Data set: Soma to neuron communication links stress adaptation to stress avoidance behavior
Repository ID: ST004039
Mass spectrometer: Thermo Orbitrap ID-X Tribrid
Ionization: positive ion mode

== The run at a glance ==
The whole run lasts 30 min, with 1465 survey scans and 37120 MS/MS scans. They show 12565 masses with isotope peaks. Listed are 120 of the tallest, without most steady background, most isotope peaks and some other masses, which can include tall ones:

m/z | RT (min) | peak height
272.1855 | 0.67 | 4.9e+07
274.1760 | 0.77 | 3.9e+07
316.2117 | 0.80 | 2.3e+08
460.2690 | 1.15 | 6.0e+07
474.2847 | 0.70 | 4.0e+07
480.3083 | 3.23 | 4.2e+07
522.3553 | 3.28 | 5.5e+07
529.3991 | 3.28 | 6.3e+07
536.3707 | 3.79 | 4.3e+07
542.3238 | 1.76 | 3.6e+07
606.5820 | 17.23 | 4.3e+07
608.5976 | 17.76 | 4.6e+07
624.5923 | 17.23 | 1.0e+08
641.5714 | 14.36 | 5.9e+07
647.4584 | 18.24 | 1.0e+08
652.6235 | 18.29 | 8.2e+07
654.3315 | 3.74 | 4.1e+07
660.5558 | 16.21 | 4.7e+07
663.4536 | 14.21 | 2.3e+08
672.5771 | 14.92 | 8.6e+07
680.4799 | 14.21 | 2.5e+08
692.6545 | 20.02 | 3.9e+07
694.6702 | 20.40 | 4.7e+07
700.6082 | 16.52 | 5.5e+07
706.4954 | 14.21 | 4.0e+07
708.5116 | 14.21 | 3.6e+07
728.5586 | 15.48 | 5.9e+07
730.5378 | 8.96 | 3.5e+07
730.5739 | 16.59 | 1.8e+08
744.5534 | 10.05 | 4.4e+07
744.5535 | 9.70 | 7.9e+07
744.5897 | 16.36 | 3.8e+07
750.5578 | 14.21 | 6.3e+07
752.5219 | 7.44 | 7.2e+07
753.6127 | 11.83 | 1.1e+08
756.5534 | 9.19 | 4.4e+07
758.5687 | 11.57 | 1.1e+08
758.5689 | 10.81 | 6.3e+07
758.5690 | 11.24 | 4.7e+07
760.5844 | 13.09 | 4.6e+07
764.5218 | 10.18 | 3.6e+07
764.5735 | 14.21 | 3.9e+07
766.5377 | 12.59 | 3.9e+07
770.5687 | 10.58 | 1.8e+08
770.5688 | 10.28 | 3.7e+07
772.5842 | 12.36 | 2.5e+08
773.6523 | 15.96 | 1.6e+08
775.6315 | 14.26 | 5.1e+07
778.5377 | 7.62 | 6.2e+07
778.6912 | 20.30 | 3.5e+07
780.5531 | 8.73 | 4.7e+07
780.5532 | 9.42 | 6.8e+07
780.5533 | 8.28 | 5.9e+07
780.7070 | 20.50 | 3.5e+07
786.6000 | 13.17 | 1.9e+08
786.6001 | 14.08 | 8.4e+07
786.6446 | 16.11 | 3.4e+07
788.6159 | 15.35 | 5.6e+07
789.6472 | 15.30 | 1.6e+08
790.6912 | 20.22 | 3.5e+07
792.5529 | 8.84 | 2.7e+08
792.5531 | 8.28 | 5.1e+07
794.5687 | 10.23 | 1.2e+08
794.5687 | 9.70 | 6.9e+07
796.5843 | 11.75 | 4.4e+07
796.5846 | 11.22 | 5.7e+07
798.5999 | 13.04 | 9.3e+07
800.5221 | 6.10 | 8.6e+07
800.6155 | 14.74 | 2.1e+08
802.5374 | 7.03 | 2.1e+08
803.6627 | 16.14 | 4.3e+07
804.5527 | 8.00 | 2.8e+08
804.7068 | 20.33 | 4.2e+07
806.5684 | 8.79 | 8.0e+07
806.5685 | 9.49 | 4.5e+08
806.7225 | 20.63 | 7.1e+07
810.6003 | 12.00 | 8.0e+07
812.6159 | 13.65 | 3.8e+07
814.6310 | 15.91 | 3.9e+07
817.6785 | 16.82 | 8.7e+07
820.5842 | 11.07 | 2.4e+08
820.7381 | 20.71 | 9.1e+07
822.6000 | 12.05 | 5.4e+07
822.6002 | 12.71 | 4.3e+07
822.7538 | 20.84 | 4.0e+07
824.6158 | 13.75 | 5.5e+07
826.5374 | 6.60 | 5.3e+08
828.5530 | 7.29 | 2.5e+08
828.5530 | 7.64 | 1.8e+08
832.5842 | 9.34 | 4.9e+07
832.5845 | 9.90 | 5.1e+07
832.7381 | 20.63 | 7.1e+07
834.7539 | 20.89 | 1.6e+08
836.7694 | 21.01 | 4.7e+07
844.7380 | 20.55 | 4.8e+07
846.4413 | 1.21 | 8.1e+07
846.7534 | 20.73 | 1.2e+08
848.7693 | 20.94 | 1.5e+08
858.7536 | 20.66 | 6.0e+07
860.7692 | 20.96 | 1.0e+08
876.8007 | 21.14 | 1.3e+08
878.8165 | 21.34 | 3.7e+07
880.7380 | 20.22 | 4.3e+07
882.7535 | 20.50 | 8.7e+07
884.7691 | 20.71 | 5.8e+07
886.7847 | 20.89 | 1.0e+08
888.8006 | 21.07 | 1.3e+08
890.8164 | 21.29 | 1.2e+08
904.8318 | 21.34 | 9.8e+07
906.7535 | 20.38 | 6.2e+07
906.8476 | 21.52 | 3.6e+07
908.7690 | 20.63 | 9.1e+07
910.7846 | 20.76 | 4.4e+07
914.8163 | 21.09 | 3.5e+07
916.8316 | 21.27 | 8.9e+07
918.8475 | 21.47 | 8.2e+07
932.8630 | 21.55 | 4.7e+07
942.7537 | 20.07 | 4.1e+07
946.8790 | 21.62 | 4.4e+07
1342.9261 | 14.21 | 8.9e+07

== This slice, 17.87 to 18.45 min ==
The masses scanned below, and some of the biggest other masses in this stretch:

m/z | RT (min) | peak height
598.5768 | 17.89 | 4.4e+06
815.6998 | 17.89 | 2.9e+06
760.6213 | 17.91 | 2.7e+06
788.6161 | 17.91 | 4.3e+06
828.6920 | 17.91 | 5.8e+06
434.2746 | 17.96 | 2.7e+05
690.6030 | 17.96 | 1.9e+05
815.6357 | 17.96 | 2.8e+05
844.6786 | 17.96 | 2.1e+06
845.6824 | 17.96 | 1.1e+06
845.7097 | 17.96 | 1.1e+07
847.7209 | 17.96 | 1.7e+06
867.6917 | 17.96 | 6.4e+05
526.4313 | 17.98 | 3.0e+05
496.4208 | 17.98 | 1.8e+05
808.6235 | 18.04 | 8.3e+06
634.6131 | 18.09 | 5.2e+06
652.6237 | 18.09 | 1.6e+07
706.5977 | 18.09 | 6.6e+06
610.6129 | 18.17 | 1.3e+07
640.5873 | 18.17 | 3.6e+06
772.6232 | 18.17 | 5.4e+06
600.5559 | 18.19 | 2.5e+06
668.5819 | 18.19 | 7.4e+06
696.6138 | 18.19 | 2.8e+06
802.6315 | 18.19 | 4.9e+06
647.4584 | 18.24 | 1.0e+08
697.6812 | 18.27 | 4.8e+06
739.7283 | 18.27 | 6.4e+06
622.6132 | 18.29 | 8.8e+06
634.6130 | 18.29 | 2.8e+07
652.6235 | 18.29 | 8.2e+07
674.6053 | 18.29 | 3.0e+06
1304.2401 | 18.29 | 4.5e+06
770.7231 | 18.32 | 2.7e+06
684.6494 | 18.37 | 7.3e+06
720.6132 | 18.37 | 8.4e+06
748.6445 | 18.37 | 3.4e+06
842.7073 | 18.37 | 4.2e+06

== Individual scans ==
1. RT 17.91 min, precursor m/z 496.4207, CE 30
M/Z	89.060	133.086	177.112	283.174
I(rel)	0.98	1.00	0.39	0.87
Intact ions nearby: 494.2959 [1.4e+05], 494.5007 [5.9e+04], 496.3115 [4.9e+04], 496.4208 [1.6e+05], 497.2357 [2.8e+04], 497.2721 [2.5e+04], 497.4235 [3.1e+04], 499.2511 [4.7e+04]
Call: Ion C26H58NO7+, likely [M+NH4]+ of C26H54O7; structure open. (p = 0.92).
Fragment ions: m/z 283.174 C12H27O7+

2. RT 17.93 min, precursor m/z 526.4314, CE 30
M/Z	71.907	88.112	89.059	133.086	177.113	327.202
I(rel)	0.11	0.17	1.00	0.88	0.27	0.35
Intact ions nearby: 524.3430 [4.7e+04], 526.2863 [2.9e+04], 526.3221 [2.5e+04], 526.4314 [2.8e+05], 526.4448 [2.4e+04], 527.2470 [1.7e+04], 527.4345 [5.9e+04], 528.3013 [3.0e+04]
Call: Ion C27H60NO8+, likely [M+NH4]+ of C27H56O8; structure open. (p = 0.97).
Ranked candidates for C27H56O8 [M+NH4]+: CCCCCCCCCCCCCOCCOCCOCCOCCOCCOCCOCCO 0.19; CCCCCCCCCCCC(C)OCCOCCOCCOCCOCCOCCOCCO (in silico) 0.10; none of these 0.71

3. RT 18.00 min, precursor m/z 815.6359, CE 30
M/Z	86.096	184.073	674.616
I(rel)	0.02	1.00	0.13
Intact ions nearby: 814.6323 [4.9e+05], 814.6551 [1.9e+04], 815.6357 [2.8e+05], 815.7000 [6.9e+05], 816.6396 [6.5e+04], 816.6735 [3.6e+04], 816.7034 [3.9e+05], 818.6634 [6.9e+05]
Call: The ion is C46H89NO8P+. What was isolated is the M+1 isotope of that ion. (p = 0.95) The spectrum may be mixed.

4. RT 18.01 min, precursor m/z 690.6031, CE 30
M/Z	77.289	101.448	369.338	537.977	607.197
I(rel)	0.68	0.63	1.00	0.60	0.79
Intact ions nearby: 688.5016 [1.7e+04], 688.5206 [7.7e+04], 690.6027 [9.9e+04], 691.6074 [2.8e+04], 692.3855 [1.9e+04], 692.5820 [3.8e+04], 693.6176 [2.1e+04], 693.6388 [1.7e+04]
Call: Tentative composition C43H80NO5+. Much of the strong signal is not assigned to this ion.

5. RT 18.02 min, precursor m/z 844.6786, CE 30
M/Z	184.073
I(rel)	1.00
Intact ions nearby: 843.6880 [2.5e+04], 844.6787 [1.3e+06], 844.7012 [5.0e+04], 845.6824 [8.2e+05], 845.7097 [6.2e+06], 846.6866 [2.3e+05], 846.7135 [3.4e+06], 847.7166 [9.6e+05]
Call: Ion C48H95NO8P+, likely [M+H]+ of C48H94NO8P; structure open. (p = 1.00).
Fragment ions: m/z 184.073 C5H15NO4P+

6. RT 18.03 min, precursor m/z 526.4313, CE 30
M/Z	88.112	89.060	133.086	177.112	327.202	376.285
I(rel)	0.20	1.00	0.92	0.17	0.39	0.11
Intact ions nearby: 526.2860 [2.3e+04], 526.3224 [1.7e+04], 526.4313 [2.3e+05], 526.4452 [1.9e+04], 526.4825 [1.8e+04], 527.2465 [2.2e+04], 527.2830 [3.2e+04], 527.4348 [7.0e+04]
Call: The ion is C27H60NO8+. (p = 0.99)

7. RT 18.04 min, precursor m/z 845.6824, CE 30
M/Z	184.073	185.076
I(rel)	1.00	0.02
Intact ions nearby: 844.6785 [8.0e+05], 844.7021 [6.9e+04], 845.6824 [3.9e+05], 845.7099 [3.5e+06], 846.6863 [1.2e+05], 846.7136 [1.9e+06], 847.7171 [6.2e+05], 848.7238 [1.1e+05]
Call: [M+H]+ of PC 40:1, C48H94NO8P. What was isolated is the M+1 isotope of that ion. (p = 0.93) The spectrum may be mixed.

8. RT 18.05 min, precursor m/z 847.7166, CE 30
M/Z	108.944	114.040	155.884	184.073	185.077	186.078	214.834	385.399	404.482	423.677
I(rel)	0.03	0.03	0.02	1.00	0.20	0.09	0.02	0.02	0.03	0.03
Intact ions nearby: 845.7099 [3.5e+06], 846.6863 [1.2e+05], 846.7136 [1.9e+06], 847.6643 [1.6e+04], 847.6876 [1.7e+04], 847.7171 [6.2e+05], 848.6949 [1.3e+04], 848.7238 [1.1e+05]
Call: Tentative composition C48H98N2O7P+. What was isolated is the M+2 isotope of that ion. (p = 0.86)

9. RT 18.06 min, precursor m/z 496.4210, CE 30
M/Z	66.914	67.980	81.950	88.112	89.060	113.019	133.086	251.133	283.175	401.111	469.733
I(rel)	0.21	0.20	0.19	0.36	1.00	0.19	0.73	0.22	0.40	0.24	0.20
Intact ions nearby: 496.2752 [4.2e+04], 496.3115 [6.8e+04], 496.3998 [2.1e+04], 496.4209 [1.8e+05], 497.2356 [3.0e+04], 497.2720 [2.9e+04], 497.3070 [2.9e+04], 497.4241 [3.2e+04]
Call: Tentative composition C26H58NO7+. A better scan would help confirm this. (p = 0.90).
Fragment ions: m/z 283.175 C12H27O7+

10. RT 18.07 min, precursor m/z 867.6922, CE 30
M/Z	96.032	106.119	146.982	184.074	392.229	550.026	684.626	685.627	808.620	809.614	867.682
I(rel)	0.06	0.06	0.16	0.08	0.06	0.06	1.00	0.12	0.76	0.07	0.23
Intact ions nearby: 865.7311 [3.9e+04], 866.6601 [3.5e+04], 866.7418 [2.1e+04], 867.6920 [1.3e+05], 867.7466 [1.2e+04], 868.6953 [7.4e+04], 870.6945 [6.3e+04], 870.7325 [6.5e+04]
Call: Likely the lipid SM 43:1;O3 (C48H97N2O7P, [M+Na]+). (p = 0.79).
Fragment ions: m/z 146.982 C2H5NaO4P+; m/z 809.614 C44H87N2NaO7P+ loss of C4H10; m/z 867.682 precursor

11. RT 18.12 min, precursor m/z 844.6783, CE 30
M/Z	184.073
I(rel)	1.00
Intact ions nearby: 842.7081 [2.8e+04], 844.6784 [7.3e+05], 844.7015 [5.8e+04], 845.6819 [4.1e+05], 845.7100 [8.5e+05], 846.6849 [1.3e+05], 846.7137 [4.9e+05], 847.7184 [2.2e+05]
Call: Ion C48H95NO8P+, likely [M+H]+ of C48H94NO8P; structure open. (p = 0.94). Likely class: Glycerophospholipids.
Fragment ions: m/z 184.073 C5H15NO4P+

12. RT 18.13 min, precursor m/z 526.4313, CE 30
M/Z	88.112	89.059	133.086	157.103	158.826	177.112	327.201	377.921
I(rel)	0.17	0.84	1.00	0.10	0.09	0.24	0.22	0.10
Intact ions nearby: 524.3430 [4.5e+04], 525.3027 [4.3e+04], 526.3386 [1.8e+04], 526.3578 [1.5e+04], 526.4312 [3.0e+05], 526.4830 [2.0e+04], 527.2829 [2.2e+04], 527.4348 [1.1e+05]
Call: Ion C27H60NO8+, likely [M+NH4]+ of C27H56O8; structure open. (p = 0.96). Likely class: Organooxygen compounds.
Fragment ions: m/z 327.201 C14H31O8+ loss of C13H29N
Ranked candidates for C27H56O8 [M+NH4]+: CCCCCCCCCCCCCOCCOCCOCCOCCOCCOCCOCCO 0.19; CCCCCCCCCCCC(C)OCCOCCOCCOCCOCCOCCOCCO (in silico) 0.10; none of these 0.71

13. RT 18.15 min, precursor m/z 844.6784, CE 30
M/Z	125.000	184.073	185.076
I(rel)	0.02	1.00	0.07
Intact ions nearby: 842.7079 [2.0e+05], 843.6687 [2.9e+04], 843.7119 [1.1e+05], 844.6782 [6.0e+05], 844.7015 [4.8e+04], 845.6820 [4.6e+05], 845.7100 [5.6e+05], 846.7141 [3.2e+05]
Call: Ion C48H95NO8P+, likely [M+H]+ of C48H94NO8P; structure open. (p = 1.00).
Fragment ions: m/z 184.073 C5H15NO4P+

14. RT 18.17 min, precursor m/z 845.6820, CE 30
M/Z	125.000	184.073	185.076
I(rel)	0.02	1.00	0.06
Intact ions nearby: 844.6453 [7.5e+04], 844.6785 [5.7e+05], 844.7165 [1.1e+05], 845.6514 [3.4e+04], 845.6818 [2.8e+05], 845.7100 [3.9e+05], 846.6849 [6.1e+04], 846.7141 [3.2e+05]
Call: [M+H]+ of PC 40:1, C48H94NO8P. What was isolated is the M+1 isotope of that ion. (p = 0.93) The spectrum may be mixed.

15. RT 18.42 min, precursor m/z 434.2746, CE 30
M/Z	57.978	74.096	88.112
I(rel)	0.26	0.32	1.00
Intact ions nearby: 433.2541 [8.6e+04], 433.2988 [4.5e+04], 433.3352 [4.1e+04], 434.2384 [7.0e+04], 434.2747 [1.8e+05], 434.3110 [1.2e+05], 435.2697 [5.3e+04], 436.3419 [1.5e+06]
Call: Tentative composition C21H40NO8+. (p = 0.51) The spectrum may be mixed.
Fragment ions: m/z 74.096 C4H12N+; m/z 88.112 C5H14N+

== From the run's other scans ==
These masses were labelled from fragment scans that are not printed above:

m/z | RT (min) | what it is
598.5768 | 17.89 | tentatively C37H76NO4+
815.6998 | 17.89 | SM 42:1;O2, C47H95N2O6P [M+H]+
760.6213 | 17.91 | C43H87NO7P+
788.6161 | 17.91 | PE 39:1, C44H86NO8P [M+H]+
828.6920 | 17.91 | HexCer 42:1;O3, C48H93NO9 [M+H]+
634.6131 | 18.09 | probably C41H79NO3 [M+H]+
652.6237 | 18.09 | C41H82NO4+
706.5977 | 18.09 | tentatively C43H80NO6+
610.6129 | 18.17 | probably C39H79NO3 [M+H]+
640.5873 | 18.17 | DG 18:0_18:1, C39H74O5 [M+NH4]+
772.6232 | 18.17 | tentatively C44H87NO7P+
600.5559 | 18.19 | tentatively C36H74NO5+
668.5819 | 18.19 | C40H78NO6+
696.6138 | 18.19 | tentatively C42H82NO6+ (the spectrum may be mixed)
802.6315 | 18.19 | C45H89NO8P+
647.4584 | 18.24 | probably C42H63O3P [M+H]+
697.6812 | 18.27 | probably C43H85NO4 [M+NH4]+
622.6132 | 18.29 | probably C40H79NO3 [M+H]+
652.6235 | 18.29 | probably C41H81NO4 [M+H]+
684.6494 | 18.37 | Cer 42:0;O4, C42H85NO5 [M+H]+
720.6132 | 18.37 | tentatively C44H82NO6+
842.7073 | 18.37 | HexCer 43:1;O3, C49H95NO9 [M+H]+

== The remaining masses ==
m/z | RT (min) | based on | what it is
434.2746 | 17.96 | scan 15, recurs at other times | tentatively C21H40NO8+ (the spectrum may be mixed) (perhaps background, or a peak's tail)
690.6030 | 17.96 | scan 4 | tentatively C43H80NO5+ (the spectrum may be mixed)
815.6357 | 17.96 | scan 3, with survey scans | probably an isotope peak of 814.6321
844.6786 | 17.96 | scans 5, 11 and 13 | probably C48H94NO8P [M+H]+
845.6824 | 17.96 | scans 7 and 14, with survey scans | probably an isotope peak of 844.6786
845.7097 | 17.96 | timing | probably [M+H]+ of the molecule that gives 867.6917 (likely SM 43:1;O3)
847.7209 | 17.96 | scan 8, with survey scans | probably an isotope peak of 845.7097
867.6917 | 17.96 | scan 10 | likely SM 43:1;O3, C48H97N2O7P [M+Na]+
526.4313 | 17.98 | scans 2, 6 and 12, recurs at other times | probably C27H56O8 [M+NH4]+ (perhaps background, or a peak's tail)
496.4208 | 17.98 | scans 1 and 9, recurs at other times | probably C26H54O7 [M+NH4]+ (perhaps background, or a peak's tail)
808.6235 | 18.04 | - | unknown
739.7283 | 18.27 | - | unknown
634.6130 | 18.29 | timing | probably [M+H-H2O]+ of the molecule that gives 652.6235 (C41H81NO4)
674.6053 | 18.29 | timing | probably [M+Na]+ of the molecule that gives 652.6235 (C41H81NO4)
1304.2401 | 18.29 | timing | probably [2M+H]+ of the molecule that gives 652.6235 (C41H81NO4)
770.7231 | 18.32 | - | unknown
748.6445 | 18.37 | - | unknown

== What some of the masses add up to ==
- At 17.96 min, 2 masses probably come from one molecule, likely SM 43:1;O3 (C48H97N2O7P): 867.6917 [M+Na]+ and 845.7097 [M+H]+.
- At 18.29 min, 4 masses probably come from one molecule, C41H81NO4: 652.6235 [M+H]+, 674.6053 [M+Na]+, 634.6130 [M+H-H2O]+ and 1304.2401 [2M+H]+.